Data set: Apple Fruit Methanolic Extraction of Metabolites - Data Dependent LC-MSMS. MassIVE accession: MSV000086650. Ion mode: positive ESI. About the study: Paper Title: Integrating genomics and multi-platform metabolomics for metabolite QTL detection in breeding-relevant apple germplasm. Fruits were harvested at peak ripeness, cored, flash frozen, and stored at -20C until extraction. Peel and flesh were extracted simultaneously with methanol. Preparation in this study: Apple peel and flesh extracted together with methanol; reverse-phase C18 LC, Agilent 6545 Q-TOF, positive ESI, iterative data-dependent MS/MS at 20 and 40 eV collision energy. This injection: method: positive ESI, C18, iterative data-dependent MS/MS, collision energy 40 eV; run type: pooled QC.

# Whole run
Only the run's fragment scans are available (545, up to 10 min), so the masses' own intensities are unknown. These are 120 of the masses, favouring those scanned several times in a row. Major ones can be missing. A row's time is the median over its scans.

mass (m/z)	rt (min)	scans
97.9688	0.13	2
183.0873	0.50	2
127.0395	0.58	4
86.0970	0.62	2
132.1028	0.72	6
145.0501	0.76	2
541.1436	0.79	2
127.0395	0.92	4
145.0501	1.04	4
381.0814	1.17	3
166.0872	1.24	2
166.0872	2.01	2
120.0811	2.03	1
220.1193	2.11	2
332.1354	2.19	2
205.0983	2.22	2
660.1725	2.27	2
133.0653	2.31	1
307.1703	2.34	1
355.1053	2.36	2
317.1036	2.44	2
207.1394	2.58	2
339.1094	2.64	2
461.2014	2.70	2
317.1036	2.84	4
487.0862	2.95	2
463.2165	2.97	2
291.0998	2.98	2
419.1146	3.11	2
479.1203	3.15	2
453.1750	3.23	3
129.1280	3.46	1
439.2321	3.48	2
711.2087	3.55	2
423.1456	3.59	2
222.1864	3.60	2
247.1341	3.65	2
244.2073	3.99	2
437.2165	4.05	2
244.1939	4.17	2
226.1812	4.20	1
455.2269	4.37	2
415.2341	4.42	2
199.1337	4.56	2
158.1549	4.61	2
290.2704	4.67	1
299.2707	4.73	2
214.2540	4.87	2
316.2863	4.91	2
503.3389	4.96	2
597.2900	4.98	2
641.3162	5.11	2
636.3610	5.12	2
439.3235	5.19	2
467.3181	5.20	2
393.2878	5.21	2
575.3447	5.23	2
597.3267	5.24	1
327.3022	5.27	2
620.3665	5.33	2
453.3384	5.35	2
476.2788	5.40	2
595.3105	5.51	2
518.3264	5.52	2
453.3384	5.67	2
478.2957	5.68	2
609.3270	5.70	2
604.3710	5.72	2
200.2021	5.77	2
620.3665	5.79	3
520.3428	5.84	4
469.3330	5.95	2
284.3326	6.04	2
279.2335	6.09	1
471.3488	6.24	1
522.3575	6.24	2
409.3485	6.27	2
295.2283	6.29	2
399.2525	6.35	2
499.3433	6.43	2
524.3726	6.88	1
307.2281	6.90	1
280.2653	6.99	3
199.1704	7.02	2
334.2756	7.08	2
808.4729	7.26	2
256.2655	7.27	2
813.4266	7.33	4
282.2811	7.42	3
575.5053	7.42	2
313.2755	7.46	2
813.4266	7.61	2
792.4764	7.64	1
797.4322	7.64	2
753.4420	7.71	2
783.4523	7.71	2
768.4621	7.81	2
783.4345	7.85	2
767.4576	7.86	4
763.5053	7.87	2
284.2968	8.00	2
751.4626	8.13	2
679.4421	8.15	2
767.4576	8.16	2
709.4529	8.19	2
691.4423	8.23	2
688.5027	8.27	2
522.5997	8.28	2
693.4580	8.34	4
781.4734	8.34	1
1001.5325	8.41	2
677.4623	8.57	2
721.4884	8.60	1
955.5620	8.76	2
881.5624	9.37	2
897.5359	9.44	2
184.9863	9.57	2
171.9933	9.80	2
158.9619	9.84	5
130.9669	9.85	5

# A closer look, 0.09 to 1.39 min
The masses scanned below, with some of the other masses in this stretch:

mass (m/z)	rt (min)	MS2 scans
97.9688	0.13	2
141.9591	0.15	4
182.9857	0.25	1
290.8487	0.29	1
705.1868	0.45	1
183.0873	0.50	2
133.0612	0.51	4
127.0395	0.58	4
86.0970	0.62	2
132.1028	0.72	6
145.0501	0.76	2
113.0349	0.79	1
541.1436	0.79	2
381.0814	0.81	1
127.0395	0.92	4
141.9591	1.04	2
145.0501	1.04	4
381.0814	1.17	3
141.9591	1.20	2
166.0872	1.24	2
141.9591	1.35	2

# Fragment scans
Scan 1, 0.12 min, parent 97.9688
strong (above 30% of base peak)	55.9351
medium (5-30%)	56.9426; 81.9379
Reads as inorganic or metal-containing ion.

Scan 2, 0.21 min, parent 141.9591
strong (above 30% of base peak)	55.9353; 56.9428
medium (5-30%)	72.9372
Reads as inorganic or metal-containing ion.

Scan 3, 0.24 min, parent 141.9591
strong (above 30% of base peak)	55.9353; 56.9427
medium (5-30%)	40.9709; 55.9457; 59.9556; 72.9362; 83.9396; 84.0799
Reads as inorganic or metal-containing ion.

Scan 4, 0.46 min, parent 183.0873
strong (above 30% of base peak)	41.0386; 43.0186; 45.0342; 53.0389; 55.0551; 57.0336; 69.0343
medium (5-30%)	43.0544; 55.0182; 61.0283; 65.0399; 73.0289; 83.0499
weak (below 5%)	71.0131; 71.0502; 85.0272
Formula C6H14O6, ion [M+H]+. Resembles Mannitol (C(O)(CO)C(O)C(O)C(O)CO) but not peak for peak; possibly an isomer. Isomers are not excluded.
Fragment ions: 83.0499 C5H7O+; 73.0289 C3H5O2+; 69.0343 C4H5O+; 61.0283 C2H5O2+; 57.0336 C3H5O+; 55.0551 C4H7+; 55.0182 C3H3O+; 53.0389 C4H5+; 45.0342 C2H5O+; 43.0544 C3H7+; 43.0186 C2H3O+; 41.0386 C3H5+

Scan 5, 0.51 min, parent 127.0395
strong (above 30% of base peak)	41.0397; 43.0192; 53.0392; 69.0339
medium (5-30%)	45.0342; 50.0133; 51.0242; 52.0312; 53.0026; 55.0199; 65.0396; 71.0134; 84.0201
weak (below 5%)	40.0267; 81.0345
The ion is C6H7O3+.
Fragment ions: 81.0345 C5H5O+ (loss of CH2O2); 71.0134 C3H3O2+ (loss of C3H4O); 69.0339 C4H5O+ (loss of C2H2O2); 53.0392 C4H5+ (loss of C2H2O3); 53.0026 C3HO+ (loss of C3H6O2); 45.0342 C2H5O+ (loss of C4H2O2)

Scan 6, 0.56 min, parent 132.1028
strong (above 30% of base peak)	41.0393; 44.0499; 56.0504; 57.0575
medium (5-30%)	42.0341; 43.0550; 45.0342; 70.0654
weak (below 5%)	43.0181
Ion C6H14NO2+, likely [M+H]+ of C6H13NO2; structure open.
Fragment ions: 70.0654 C4H8N+ (loss of C2H6O2); 56.0504 C3H6N+ (loss of C3H8O2); 45.0342 C2H5O+ (loss of C4H9NO); 44.0499 C2H6N+ (loss of C4H8O2); 43.0550 C3H7+ (loss of C3H7NO2); 43.0181 C2H3O+ (loss of C4H11NO); 42.0341 C2H4N+ (loss of C4H10O2); 41.0393 C3H5+ (loss of C3H9NO2)
Possible structures for C6H13NO2 [M+H]+ (probability): Leucine, CC(C)CC(N)C(=O)O 40%; Isoleucine, CCC(C)C(N)C(=O)O 20%; other 40%

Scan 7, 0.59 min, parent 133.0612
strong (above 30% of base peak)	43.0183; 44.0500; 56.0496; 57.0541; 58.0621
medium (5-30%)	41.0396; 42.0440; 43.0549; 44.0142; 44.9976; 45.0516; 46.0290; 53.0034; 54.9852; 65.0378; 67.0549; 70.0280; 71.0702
Ion formula probably C4H9N2O3+.
Fragment ions: 70.0280 C3H4NO+ (loss of CH5NO2); 56.0496 C3H6N+ (loss of CH3NO3); 46.0290 CH4NO+ (loss of C3H5NO2); 44.9976 CHO2+ (loss of C3H8N2O); 44.0500 C2H6N+ (loss of C2H3NO3); 43.0549 C3H7+ (loss of CH2N2O3); 43.0183 C2H3O+ (loss of C2H6N2O2); 41.0396 C3H5+ (loss of CH4N2O3)

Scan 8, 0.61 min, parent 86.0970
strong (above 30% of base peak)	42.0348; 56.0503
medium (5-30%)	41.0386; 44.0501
Ion C5H12N+, likely [M+H]+ of C5H11N; structure open.
Fragment ions: 56.0503 C3H6N+ (loss of C2H6); 44.0501 C2H6N+ (loss of C3H6); 42.0348 C2H4N+ (loss of C3H8); 41.0386 C3H5+ (loss of C2H7N)
Possible structures for C5H11N [M+H]+ (probability): 1-propylaziridine, CCCN1CC1 11%; Cyclopentylamine, NC1CCCC1 5%; 2-ethyl-2-methylaziridine, CCC1(C)CN1 4%; other 80%

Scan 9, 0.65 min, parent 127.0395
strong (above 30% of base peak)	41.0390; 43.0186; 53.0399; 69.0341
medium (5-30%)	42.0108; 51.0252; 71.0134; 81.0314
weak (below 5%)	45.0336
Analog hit: 1,3-Cyclohexanedione | O=C1CCCC(=O)C1 | [M+H]+ | delta +13.9793 | +O -H2. That gives C6H6O3 ([M+H]+). Treat the relationship as a lead only.
Fragment ions: 71.0134 C3H3O2+ (loss of C3H4O); 69.0341 C4H5O+ (loss of C2H2O2); 45.0336 C2H5O+ (loss of C4H2O2); 43.0186 C2H3O+ (loss of C4H4O2); 41.0390 C3H5+ (loss of C3H2O3)

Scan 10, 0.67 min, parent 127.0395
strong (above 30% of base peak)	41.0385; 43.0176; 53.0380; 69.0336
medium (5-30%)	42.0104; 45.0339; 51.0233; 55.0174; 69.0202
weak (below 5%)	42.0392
The ion is C6H7O3+.
Fragment ions: 69.0336 C4H5O+ (loss of C2H2O2); 55.0174 C3H3O+ (loss of C3H4O2); 53.0380 C4H5+ (loss of C2H2O3); 51.0233 C4H3+ (loss of C2H4O3); 45.0339 C2H5O+ (loss of C4H2O2); 43.0176 C2H3O+ (loss of C4H4O2); 41.0385 C3H5+ (loss of C3H2O3)

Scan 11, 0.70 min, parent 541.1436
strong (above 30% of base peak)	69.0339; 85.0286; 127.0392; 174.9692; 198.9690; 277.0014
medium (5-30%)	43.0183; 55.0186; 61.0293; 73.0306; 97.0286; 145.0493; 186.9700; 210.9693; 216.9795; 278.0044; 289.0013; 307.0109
Tentative formulas, best first: C21H33O12S2+ 0.86. Top candidate: [M+H]+ of C21H32O12S2. Assuming C21H33O12S2+: peaks explained: 307.0109 C10H11O9S+, 289.0013 C10H9O8S+, 277.0014 C9H9O8S+, 216.9795 C7H5O6S+, 174.9692 C5H3O5S+, 145.0493 C6H9O4+, 127.0392 C6H7O3+, 97.0286 C5H5O2+, 85.0286 C4H5O2+, 69.0339 C4H5O+, 61.0293 C2H5O2+, 55.0186 C3H3O+, 43.0183 C2H3O+. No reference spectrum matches.

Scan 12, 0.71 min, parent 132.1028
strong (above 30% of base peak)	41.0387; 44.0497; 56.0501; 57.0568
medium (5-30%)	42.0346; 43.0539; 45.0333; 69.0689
Ion C6H14NO2+, likely [M+H]+ of C6H13NO2; structure open.
Fragment ions: 56.0501 C3H6N+ (loss of C3H8O2); 45.0333 C2H5O+ (loss of C4H9NO); 44.0497 C2H6N+ (loss of C4H8O2); 43.0539 C3H7+ (loss of C3H7NO2); 42.0346 C2H4N+ (loss of C4H10O2); 41.0387 C3H5+ (loss of C3H9NO2)
Possible structures for C6H13NO2 [M+H]+ (probability): Leucine, CC(C)CC(N)C(=O)O 40%; Isoleucine, CCC(C)C(N)C(=O)O 20%; other 40%

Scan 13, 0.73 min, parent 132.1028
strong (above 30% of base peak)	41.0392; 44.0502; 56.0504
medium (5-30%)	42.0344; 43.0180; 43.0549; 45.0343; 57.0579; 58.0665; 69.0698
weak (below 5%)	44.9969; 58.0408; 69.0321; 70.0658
Ion C6H14NO2+, likely [M+H]+ of C6H13NO2; structure open.
Fragment ions: 70.0658 C4H8N+ (loss of C2H6O2); 69.0698 C5H9+ (loss of CH5NO2); 56.0504 C3H6N+ (loss of C3H8O2); 45.0343 C2H5O+ (loss of C4H9NO); 44.0502 C2H6N+ (loss of C4H8O2); 43.0549 C3H7+ (loss of C3H7NO2); 43.0180 C2H3O+ (loss of C4H11NO); 42.0344 C2H4N+ (loss of C4H10O2); 41.0392 C3H5+ (loss of C3H9NO2)
Possible structures for C6H13NO2 [M+H]+ (probability): Leucine, CC(C)CC(N)C(=O)O 40%; Isoleucine, CCC(C)C(N)C(=O)O 20%; other 40%

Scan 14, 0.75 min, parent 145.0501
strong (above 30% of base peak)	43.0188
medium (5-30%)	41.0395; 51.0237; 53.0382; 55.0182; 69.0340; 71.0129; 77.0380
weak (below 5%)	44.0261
The ion is C6H9O4+.
Fragment ions: 71.0129 C3H3O2+ (loss of C3H6O2); 69.0340 C4H5O+ (loss of C2H4O3); 55.0182 C3H3O+ (loss of C3H6O3); 53.0382 C4H5+ (loss of C2H4O4); 51.0237 C4H3+ (loss of C2H6O4); 43.0188 C2H3O+; 41.0395 C3H5+

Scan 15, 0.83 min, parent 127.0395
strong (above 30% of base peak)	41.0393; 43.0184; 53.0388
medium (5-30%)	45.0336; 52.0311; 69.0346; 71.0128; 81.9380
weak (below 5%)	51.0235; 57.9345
The ion is C6H7O3+.
Fragment ions: 71.0128 C3H3O2+ (loss of C3H4O); 53.0388 C4H5+ (loss of C2H2O3); 45.0336 C2H5O+ (loss of C4H2O2); 43.0184 C2H3O+ (loss of C4H4O2); 41.0393 C3H5+ (loss of C3H2O3)

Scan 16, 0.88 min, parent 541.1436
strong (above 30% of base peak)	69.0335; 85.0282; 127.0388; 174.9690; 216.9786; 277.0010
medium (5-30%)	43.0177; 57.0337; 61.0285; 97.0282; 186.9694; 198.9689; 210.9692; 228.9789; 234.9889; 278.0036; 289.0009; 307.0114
Tentative formulas, best first: C21H33O12S2+ 0.89. Top candidate: [M+H]+ of C21H32O12S2. Assuming C21H33O12S2+: peaks explained: 307.0114 C10H11O9S+, 289.0009 C10H9O8S+, 277.0010 C9H9O8S+, 234.9889 C11H7O2S2+, 174.9690 C5H3O5S+, 127.0388 C6H7O3+, 97.0282 C5H5O2+, 85.0282 C4H5O2+, 69.0335 C4H5O+, 61.0285 C2H5O2+, 57.0337 C3H5O+, 43.0177 C2H3O+. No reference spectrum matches.

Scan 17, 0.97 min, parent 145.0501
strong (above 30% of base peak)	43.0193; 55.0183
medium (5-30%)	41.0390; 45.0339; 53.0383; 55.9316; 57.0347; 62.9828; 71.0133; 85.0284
The ion is C6H9O4+.

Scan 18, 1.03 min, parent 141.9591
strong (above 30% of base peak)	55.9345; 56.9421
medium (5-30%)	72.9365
Reads as inorganic or metal-containing ion.

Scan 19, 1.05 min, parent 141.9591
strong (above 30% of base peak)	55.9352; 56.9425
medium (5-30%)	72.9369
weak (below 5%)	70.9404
Reads as inorganic or metal-containing ion.

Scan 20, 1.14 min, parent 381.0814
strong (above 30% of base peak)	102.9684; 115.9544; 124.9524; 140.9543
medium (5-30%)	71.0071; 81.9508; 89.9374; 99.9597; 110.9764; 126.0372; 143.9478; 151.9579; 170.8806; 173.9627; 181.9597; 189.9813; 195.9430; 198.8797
Reads as inorganic or metal-containing ion.

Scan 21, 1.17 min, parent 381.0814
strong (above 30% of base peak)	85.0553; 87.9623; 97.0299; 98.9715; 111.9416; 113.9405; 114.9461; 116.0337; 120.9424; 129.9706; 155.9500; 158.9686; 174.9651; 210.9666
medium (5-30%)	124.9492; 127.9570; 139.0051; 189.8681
Reads as inorganic or metal-containing ion.

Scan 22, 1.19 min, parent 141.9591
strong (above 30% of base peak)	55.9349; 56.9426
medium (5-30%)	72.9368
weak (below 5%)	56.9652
Reads as inorganic or metal-containing ion.

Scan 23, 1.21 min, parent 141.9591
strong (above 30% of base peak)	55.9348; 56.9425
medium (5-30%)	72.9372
Reads as inorganic or metal-containing ion.

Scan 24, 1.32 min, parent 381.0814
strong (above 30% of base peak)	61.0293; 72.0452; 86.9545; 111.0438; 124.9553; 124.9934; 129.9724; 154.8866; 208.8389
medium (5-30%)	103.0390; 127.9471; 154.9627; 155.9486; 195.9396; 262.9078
Reads as inorganic or metal-containing ion.

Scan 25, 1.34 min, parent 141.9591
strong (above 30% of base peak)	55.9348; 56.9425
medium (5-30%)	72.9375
Reads as inorganic or metal-containing ion.

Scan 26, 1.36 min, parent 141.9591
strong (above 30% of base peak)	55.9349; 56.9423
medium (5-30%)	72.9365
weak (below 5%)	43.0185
Reads as inorganic or metal-containing ion.

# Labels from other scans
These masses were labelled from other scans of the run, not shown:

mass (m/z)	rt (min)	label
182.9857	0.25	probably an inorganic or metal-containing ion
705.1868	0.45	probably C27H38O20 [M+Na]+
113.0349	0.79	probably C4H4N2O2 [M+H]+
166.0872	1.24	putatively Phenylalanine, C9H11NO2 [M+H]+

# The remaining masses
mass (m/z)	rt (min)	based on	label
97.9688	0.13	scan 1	probably an inorganic or metal-containing ion
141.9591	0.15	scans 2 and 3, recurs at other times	probably an inorganic or metal-containing ion (perhaps background, or a peak's tail)
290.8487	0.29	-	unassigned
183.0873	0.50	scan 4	tentatively Mannitol or an isomer, C6H14O6 [M+H]+
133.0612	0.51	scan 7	tentatively C4H9N2O3+
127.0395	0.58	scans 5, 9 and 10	probably C6H6O3 [M+H]+
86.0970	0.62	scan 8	probably C5H11N [M+H]+
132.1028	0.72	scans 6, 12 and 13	probably C6H13NO2 [M+H]+
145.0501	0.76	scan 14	C6H9O4+
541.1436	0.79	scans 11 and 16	unassigned
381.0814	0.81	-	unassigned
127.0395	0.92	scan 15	C6H7O3+
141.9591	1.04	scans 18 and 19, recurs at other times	probably an inorganic or metal-containing ion (perhaps background, or a peak's tail)
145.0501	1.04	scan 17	probably C6H9O4+
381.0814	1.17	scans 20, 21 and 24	probably an inorganic or metal-containing ion
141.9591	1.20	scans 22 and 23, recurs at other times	probably an inorganic or metal-containing ion (perhaps background, or a peak's tail)
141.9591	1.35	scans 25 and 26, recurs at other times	probably an inorganic or metal-containing ion (perhaps background, or a peak's tail)